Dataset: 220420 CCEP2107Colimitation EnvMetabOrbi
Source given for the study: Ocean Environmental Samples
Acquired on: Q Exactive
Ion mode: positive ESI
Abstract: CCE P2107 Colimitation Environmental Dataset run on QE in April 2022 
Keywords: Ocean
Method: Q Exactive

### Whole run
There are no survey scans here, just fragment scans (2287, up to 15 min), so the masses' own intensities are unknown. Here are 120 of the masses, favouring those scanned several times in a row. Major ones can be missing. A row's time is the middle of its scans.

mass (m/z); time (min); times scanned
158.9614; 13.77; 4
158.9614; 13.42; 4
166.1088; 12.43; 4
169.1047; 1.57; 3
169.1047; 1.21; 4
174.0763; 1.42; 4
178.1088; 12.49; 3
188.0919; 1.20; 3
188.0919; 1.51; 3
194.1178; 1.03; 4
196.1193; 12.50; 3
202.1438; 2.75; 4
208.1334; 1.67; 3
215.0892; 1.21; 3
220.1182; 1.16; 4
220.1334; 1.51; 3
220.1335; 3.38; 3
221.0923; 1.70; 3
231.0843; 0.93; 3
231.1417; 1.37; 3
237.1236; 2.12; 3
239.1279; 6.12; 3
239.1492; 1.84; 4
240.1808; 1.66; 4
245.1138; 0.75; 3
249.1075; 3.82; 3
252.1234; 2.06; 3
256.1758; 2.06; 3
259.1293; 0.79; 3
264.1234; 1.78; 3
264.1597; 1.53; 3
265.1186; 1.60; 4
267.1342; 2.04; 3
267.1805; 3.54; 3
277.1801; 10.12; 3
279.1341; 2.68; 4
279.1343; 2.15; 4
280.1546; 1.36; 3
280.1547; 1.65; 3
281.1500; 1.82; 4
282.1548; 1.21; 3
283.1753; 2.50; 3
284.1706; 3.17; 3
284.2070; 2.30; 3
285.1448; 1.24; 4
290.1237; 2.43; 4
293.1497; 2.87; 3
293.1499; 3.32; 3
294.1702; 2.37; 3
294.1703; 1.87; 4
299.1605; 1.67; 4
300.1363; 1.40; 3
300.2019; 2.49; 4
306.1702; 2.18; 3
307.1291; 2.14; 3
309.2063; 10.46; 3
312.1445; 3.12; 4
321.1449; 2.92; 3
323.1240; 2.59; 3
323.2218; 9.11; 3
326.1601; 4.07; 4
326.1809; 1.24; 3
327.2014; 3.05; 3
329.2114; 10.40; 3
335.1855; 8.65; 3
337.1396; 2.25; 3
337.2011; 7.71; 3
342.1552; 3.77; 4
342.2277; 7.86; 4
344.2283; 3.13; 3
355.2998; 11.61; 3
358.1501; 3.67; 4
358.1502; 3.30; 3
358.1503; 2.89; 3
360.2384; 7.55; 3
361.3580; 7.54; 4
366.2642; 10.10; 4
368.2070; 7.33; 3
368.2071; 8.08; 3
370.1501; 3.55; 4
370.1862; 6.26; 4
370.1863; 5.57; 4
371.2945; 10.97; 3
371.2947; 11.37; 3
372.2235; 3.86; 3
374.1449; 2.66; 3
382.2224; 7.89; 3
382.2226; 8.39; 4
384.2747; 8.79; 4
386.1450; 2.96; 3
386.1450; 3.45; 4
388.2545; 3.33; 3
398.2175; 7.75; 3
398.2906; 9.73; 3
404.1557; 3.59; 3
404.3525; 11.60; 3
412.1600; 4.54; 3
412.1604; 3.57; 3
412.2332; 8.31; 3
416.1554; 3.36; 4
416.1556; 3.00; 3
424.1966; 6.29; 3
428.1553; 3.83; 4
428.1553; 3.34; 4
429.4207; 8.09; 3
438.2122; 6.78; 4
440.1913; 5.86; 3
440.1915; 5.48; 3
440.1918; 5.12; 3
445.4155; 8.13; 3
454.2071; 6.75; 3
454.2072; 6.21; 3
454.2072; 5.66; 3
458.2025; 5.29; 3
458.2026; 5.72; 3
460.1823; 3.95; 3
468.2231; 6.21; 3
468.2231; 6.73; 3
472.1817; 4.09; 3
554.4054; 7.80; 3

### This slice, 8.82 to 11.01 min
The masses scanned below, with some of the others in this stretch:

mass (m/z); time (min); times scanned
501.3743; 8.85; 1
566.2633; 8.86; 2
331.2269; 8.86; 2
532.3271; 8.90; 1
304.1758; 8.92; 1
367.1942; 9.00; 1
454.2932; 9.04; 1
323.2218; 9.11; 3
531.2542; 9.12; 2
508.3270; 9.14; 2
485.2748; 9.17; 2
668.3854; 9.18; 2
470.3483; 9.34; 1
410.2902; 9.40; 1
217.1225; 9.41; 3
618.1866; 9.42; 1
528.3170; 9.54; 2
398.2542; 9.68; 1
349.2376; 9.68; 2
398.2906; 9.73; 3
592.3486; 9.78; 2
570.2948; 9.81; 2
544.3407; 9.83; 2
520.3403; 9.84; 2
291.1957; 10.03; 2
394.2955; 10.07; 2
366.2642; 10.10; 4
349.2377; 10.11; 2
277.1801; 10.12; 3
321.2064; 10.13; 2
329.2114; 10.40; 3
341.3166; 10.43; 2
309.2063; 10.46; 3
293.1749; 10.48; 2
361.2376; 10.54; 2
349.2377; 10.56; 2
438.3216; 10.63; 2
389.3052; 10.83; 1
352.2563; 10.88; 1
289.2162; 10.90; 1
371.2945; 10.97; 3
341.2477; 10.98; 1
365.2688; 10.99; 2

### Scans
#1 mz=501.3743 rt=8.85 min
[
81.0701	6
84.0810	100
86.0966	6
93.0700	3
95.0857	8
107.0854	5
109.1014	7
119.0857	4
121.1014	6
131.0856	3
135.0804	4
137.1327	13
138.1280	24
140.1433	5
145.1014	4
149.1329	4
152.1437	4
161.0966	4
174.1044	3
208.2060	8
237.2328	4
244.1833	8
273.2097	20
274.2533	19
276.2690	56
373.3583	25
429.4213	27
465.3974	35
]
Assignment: Neutral losses: HCl to 465.3974. Small ions: 140.1433 C9H18N+, 138.1280 C9H16N+, 137.1327 C10H17+, 121.1014 C9H13+, 109.1014 C8H13+, 107.0854 C8H11+, 95.0857 C7H11+, 86.0966 C5H12N+, 84.0810 C5H10N+, 81.0701 C6H9+. No confident formula. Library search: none.

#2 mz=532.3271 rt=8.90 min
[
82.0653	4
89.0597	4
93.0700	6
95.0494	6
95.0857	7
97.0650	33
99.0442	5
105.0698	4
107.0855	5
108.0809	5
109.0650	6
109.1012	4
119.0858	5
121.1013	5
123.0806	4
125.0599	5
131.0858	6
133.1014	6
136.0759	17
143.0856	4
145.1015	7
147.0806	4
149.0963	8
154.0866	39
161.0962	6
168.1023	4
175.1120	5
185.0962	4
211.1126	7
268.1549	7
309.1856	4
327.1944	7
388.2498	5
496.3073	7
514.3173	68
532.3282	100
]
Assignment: Likely formula C30H45NO7 ([M+H]+, ion C30H46NO7+). (p = 0.83).
Peaks:
82.0653 C5H8N+
93.0700 C7H9+
95.0494 C6H7O+
95.0857 C7H11+
97.0650 C6H9O+
99.0442 C5H7O2+
105.0698 C8H9+
107.0855 C8H11+
108.0809 C7H10N+
109.0650 C7H9O+
109.1012 C8H13+
119.0858 C9H11+
121.1013 C9H13+
123.0806 C8H11O+
125.0599 C7H9O2+
131.0858 C10H11+
133.1014 C10H13+
136.0759 C8H10NO+
143.0856 C11H11+
145.1015 C11H13+
147.0806 C10H11O+
149.0963 C10H13O+
154.0866 C8H12NO2+
161.0962 C11H13O+
168.1023 C9H14NO2+
175.1120 C12H15O+
185.0962 C13H13O+
211.1126 C15H15O+
268.1549 C14H22NO4+
309.1856 C21H25O2+
388.2498 C23H34NO4+
496.3073 C30H42NO5+ (2 H2O lost)
514.3173 C30H44NO6+ (H2O lost)
532.3282 precursor

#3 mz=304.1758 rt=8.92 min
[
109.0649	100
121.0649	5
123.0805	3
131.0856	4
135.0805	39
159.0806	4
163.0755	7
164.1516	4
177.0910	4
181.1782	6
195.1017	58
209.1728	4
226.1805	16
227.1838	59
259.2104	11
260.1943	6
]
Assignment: Likely formula C14H22O6 ([M+NH4]+, ion C14H26NO6+). (p = 0.99).
Peaks:
109.0649 C7H9O+
121.0649 C8H9O+
131.0856 C10H11+
135.0805 C9H11O+
159.0806 C11H11O+
163.0755 C10H11O2+
177.0910 C11H13O2+
195.1017 C11H15O3+
226.1805 C13H24NO2+ (CH2O4 lost)

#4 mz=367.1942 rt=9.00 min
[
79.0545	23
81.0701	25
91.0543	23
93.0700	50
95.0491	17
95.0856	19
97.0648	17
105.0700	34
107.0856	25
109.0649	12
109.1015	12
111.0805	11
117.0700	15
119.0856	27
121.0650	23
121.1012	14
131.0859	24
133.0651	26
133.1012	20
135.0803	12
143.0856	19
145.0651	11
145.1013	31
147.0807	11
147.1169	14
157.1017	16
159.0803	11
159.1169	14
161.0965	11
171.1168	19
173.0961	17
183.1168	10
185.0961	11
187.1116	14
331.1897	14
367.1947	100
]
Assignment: Formula only (level 4): C20H30O4S, [M+H]+.
Peaks:
79.0545 C6H7+
81.0701 C6H9+
91.0543 C7H7+
93.0700 C7H9+
95.0491 C6H7O+
95.0856 C7H11+
97.0648 C6H9O+
105.0700 C8H9+
107.0856 C8H11+
109.0649 C7H9O+
109.1015 C8H13+
111.0805 C7H11O+
117.0700 C9H9+
119.0856 C9H11+
121.0650 C8H9O+
121.1012 C9H13+
131.0859 C10H11+
133.0651 C9H9O+
133.1012 C10H13+
135.0803 C9H11O+
143.0856 C11H11+
145.0651 C10H9O+
145.1013 C11H13+
147.0807 C10H11O+
147.1169 C11H15+
157.1017 C12H13+
159.0803 C11H11O+
159.1169 C12H15+
161.0965 C11H13O+
171.1168 C13H15+
173.0961 C12H13O+
183.1168 C14H15+
185.0961 C13H13O+
187.1116 C13H15O+
367.1947 precursor

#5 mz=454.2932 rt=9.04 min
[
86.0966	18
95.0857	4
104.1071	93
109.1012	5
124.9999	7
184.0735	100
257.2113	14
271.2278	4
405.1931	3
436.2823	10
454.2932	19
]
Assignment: lysophosphatidylcholine; LPC 13:0; C21H44NO7P; [M+H]+.
Peaks:
86.0966 C5H12N+
95.0857 C7H11+
104.1071 C5H14NO+
109.1012 C8H13+
124.9999 C2H6O4P+
184.0735 C5H15NO4P+
257.2113 C15H29O3+
271.2278 C16H31O3+
436.2823 C21H43NO6P+ (H2O lost)
454.2932 precursor

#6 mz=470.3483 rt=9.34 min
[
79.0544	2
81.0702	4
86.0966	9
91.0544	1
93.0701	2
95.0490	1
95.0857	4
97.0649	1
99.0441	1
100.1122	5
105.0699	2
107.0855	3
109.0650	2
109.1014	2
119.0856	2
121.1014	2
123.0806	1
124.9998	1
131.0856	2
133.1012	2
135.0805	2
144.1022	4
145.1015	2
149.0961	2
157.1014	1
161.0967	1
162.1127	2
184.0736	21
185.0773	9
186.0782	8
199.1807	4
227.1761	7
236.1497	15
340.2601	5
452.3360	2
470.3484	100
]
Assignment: LDGTS 16:2, C26H47NO6, [M+H]+; lyso-DGTS or lyso-DGTA betaine lipid by its class-specific fragments.
Peaks:
79.0544 C6H7+
81.0702 C6H9+
91.0544 C7H7+
93.0701 C7H9+
95.0490 C6H7O+
95.0857 C7H11+
97.0649 C6H9O+
99.0441 C5H7O2+
100.1122 C6H14N+
105.0699 C8H9+
107.0855 C8H11+
109.0650 C7H9O+
109.1014 C8H13+
119.0856 C9H11+
121.1014 C9H13+
123.0806 C8H11O+
131.0856 C10H11+
133.1012 C10H13+
135.0805 C9H11O+
144.1022 C7H14NO2+
145.1015 C11H13+
149.0961 C10H13O+
157.1014 C12H13+
161.0967 C11H13O+
162.1127 C7H16NO3+
236.1497 C10H22NO5+
470.3484 precursor

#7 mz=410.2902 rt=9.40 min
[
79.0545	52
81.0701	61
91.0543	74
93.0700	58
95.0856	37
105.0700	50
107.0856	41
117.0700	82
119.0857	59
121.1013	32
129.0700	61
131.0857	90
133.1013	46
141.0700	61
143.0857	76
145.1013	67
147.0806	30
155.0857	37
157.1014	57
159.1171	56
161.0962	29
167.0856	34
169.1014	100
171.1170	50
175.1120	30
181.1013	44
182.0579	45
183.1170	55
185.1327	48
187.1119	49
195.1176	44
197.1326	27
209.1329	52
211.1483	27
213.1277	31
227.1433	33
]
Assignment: Composition C23H40NO5+; not identified further. (p = 1.00).
Peaks:
79.0545 C6H7+
81.0701 C6H9+
91.0543 C7H7+
93.0700 C7H9+
95.0856 C7H11+
105.0700 C8H9+
107.0856 C8H11+
117.0700 C9H9+
119.0857 C9H11+
121.1013 C9H13+
129.0700 C10H9+
131.0857 C10H11+
133.1013 C10H13+
141.0700 C11H9+
143.0857 C11H11+
145.1013 C11H13+
147.0806 C10H11O+
155.0857 C12H11+
157.1014 C12H13+
159.1171 C12H15+
161.0962 C11H13O+
167.0856 C13H11+
169.1014 C13H13+
171.1170 C13H15+
175.1120 C12H15O+
181.1013 C14H13+
182.0579 C9H10O4+•
183.1170 C14H15+
185.1327 C14H17+
187.1119 C13H15O+
195.1176 C15H15+
197.1326 C15H17+
209.1329 C16H17+
211.1483 C16H19+
213.1277 C15H17O+

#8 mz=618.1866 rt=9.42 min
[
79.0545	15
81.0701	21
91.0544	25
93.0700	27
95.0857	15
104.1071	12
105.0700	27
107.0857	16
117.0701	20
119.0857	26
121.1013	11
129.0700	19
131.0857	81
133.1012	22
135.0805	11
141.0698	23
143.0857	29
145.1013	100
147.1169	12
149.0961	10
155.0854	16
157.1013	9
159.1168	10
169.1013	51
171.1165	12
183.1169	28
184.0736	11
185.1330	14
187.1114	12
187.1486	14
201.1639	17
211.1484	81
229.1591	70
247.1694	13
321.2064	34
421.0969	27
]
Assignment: Small ions: 171.1165 C13H15+, 169.1013 C13H13+, 159.1168 C12H15+, 157.1013 C12H13+, 155.0854 C12H11+, 149.0961 C10H13O+, 147.1169 C11H15+, 145.1013 C11H13+, 143.0857 C11H11+, 141.0698 C11H9+, 135.0805 C9H11O+, 133.1012 C10H13+, 131.0857 C10H11+, 129.0700 C10H9+, 121.1013 C9H13+, 119.0857 C9H11+, 117.0701 C9H9+, 107.0857 C8H11+, 105.0700 C8H9+, 104.1071 C5H14NO+, 95.0857 C7H11+, 93.0700 C7H9+, 91.0544 C7H7+, 81.0701 C6H9+, 79.0545 C6H7+. Candidate ion formulas, none certain: C22H36NO19+, score 0.47. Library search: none.

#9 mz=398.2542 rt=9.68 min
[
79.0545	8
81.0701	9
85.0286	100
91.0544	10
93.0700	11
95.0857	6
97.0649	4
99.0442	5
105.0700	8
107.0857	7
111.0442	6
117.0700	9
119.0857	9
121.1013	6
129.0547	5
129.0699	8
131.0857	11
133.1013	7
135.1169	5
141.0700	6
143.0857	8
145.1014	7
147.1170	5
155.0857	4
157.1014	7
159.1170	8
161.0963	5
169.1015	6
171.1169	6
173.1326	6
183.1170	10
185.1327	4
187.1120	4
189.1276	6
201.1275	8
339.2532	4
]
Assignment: [M+H]+ of CAR 14:3;O2, C21H35NO6 (rule-based lipid annotation).
Peaks:
79.0545 C6H7+
81.0701 C6H9+
85.0286 C4H5O2+
91.0544 C7H7+
93.0700 C7H9+
95.0857 C7H11+
97.0649 C6H9O+
99.0442 C5H7O2+
105.0700 C8H9+
107.0857 C8H11+
111.0442 C6H7O2+
117.0700 C9H9+
119.0857 C9H11+
121.1013 C9H13+
129.0547 C6H9O3+
129.0699 C10H9+
131.0857 C10H11+
133.1013 C10H13+
135.1169 C10H15+
141.0700 C11H9+
143.0857 C11H11+
145.1014 C11H13+
147.1170 C11H15+
155.0857 C12H11+
157.1014 C12H13+
159.1170 C12H15+
161.0963 C11H13O+
169.1015 C13H13+
171.1169 C13H15+
173.1326 C13H17+
183.1170 C14H15+
185.1327 C14H17+
187.1120 C13H15O+
189.1276 C13H17O+
201.1275 C14H17O+

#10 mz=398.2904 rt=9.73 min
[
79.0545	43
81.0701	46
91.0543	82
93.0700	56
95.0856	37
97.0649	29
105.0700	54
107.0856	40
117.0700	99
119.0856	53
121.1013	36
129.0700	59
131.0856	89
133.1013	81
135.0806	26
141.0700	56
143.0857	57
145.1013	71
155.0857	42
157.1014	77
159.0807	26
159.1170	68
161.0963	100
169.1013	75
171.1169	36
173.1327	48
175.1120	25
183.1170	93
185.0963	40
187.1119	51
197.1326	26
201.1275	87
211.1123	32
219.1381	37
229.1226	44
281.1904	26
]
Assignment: Likely formula C22H36O5 ([M+NH4]+, ion C22H40NO5+). (p = 0.80).
Peaks:
79.0545 C6H7+
81.0701 C6H9+
91.0543 C7H7+
93.0700 C7H9+
95.0856 C7H11+
97.0649 C6H9O+
105.0700 C8H9+
107.0856 C8H11+
117.0700 C9H9+
119.0856 C9H11+
121.1013 C9H13+
129.0700 C10H9+
131.0856 C10H11+
133.1013 C10H13+
135.0806 C9H11O+
141.0700 C11H9+
143.0857 C11H11+
145.1013 C11H13+
155.0857 C12H11+
157.1014 C12H13+
159.0807 C11H11O+
159.1170 C12H15+
161.0963 C11H13O+
169.1013 C13H13+
171.1169 C13H15+
173.1327 C13H17+
175.1120 C12H15O+
183.1170 C14H15+
185.0963 C13H13O+
187.1119 C13H15O+
197.1326 C15H17+
201.1275 C14H17O+
211.1123 C15H15O+
281.1904 C20H25O+

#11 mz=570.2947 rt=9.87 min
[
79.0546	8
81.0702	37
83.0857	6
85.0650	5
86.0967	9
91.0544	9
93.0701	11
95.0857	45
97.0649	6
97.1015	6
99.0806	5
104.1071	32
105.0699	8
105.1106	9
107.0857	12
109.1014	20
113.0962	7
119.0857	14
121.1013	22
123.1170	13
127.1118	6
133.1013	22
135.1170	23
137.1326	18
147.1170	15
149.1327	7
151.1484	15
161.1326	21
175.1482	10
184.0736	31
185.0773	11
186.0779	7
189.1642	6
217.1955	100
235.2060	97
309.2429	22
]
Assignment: Small ions: 161.1326 C12H17+, 151.1484 C11H19+, 149.1327 C11H17+, 147.1170 C11H15+, 137.1326 C10H17+, 135.1170 C10H15+, 133.1013 C10H13+, 127.1118 C8H15O+, 123.1170 C9H15+, 121.1013 C9H13+, 119.0857 C9H11+, 113.0962 C7H13O+, 109.1014 C8H13+, 107.0857 C8H11+, 105.0699 C8H9+, 104.1071 C5H14NO+, 97.1015 C7H13+, 97.0649 C6H9O+, 95.0857 C7H11+, 93.0701 C7H9+, 91.0544 C7H7+, 86.0967 C5H12N+, 85.0650 C5H9O+, 83.0857 C6H11+, 81.0702 C6H9+, 79.0546 C6H7+. Candidate ion formulas, none certain: C28H45ClN3O7+, score 0.15. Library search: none.

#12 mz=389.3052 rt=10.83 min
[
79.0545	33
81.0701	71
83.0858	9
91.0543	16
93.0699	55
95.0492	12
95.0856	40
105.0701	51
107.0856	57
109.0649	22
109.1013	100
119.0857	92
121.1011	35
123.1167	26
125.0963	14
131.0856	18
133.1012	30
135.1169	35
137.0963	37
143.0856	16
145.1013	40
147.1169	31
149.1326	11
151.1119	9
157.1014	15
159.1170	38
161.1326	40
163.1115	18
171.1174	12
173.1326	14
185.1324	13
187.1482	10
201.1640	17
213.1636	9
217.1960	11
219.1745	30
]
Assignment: Likely formula C25H40O3 ([M+H]+, ion C25H41O3+). (p = 0.71).
Peaks:
79.0545 C6H7+
81.0701 C6H9+
83.0858 C6H11+
91.0543 C7H7+
93.0699 C7H9+
95.0492 C6H7O+
95.0856 C7H11+
105.0701 C8H9+
107.0856 C8H11+
109.0649 C7H9O+
109.1013 C8H13+
119.0857 C9H11+
121.1011 C9H13+
123.1167 C9H15+
125.0963 C8H13O+
131.0856 C10H11+
133.1012 C10H13+
135.1169 C10H15+
137.0963 C9H13O+
143.0856 C11H11+
145.1013 C11H13+
147.1169 C11H15+
149.1326 C11H17+
151.1119 C10H15O+
157.1014 C12H13+
159.1170 C12H15+
161.1326 C12H17+
163.1115 C11H15O+
171.1174 C13H15+
173.1326 C13H17+
185.1324 C14H17+
187.1482 C14H19+
201.1640 C15H21+
213.1636 C16H21+
217.1960 C16H25+
219.1745 C15H23O+

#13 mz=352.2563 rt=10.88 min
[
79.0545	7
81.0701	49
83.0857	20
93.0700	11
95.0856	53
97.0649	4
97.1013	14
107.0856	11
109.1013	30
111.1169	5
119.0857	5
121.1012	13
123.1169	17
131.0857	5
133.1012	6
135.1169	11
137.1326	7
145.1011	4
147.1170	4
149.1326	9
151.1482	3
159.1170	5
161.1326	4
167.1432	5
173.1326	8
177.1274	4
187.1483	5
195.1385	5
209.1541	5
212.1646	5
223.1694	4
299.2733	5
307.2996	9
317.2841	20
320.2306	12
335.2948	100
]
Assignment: Likely formula C21H34O4 ([M+H]+, ion C21H35O4+). What was isolated is the M+1 isotope of that ion. (p = 0.71)

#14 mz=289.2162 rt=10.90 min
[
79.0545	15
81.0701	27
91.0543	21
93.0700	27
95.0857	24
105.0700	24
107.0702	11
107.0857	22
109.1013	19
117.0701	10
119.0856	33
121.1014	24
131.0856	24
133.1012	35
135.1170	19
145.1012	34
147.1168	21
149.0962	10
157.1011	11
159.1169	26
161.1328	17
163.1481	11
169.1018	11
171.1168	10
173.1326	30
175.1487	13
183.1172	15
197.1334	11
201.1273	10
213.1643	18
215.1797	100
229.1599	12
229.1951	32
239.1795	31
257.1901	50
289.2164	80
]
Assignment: Composition C19H29O2+; not identified further. (p = 1.00).
Peaks:
79.0545 C6H7+
81.0701 C6H9+
91.0543 C7H7+
93.0700 C7H9+
95.0857 C7H11+
105.0700 C8H9+
107.0857 C8H11+
109.1013 C8H13+
117.0701 C9H9+
119.0856 C9H11+
121.1014 C9H13+
131.0856 C10H11+
133.1012 C10H13+
135.1170 C10H15+
145.1012 C11H13+
147.1168 C11H15+
149.0962 C10H13O+
157.1011 C12H13+
159.1169 C12H15+
161.1328 C12H17+
163.1481 C12H19+
171.1168 C13H15+
173.1326 C13H17+
175.1487 C13H19+
201.1273 C14H17O+ (C5H12O lost)
213.1643 C16H21+ (C3H8O2 lost)
215.1797 C16H23+ (C3H6O2 lost)
229.1599 C16H21O+ (C3H8O lost)
229.1951 C17H25+ (C2H4O2 lost)
239.1795 C18H23+
257.1901 C18H25O+ (CH4O lost)
289.2164 precursor

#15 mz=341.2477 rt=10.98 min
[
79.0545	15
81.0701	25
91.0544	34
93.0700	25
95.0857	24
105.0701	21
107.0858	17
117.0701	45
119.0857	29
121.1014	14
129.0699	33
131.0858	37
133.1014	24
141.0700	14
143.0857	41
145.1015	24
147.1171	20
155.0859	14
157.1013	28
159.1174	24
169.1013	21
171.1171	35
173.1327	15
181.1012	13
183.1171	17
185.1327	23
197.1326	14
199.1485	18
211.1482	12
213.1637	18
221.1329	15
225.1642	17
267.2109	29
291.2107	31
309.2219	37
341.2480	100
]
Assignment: Composition C23H33O2+; not identified further. (p = 1.00).
Peaks:
79.0545 C6H7+
81.0701 C6H9+
91.0544 C7H7+
93.0700 C7H9+
95.0857 C7H11+
105.0701 C8H9+
107.0858 C8H11+
117.0701 C9H9+
119.0857 C9H11+
121.1014 C9H13+
129.0699 C10H9+
131.0858 C10H11+
133.1014 C10H13+
141.0700 C11H9+
143.0857 C11H11+
145.1015 C11H13+
147.1171 C11H15+
155.0859 C12H11+
157.1013 C12H13+
159.1174 C12H15+
169.1013 C13H13+
171.1171 C13H15+
173.1327 C13H17+
181.1012 C14H13+
183.1171 C14H15+
185.1327 C14H17+
197.1326 C15H17+
199.1485 C15H19+
211.1482 C16H19+
213.1637 C16H21+
225.1642 C17H21+
267.2109 C20H27+ (C3H6O2 lost)
291.2107 C22H27+
309.2219 C22H29O+ (CH4O lost)
341.2480 precursor

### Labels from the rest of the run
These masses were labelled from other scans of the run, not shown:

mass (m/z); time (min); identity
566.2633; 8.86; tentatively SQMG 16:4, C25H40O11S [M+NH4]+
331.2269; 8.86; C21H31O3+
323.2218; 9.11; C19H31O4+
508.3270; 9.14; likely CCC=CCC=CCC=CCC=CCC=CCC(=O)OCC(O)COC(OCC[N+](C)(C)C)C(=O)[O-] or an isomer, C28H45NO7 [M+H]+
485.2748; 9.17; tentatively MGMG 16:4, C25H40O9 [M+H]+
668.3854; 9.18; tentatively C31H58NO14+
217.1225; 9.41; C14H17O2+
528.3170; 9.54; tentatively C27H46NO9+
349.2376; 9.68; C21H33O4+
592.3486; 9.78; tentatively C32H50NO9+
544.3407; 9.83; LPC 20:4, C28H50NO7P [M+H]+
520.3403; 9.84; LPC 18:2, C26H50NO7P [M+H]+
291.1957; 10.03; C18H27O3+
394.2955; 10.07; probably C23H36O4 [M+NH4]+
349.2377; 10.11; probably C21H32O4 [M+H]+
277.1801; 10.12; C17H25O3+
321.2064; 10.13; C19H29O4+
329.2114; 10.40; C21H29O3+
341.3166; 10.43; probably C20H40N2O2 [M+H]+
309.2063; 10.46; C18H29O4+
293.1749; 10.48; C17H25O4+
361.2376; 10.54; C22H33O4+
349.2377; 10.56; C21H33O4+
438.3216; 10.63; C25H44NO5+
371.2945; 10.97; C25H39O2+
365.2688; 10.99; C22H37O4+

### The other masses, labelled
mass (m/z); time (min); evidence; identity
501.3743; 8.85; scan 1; unknown
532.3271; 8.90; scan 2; probably C30H45NO7 [M+H]+
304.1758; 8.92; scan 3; probably C14H22O6 [M+NH4]+
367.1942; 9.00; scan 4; probably C20H30O4S [M+H]+
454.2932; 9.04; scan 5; LPC 13:0, C21H44NO7P [M+H]+
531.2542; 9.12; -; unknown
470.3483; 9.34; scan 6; LDGTS 16:2, C26H47NO6 [M+H]+
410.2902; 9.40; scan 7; C23H40NO5+
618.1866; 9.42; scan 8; unknown
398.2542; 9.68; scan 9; CAR 14:3;O2, C21H35NO6 [M+H]+
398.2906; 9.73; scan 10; probably C22H36O5 [M+NH4]+
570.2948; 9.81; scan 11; unknown
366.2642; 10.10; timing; probably [M+NH4]+ of the molecule that gives 349.2377 (C21H32O4)
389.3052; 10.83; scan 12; probably C25H40O3 [M+H]+
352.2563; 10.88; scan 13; perhaps an isotope peak of C21H35O4+
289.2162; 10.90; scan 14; C19H29O2+
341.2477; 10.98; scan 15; C23H33O2+

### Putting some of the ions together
- At 10.11 min, 2 masses probably come from one molecule, C21H32O4: 349.2377 [M+H]+ and 366.2642 [M+NH4]+.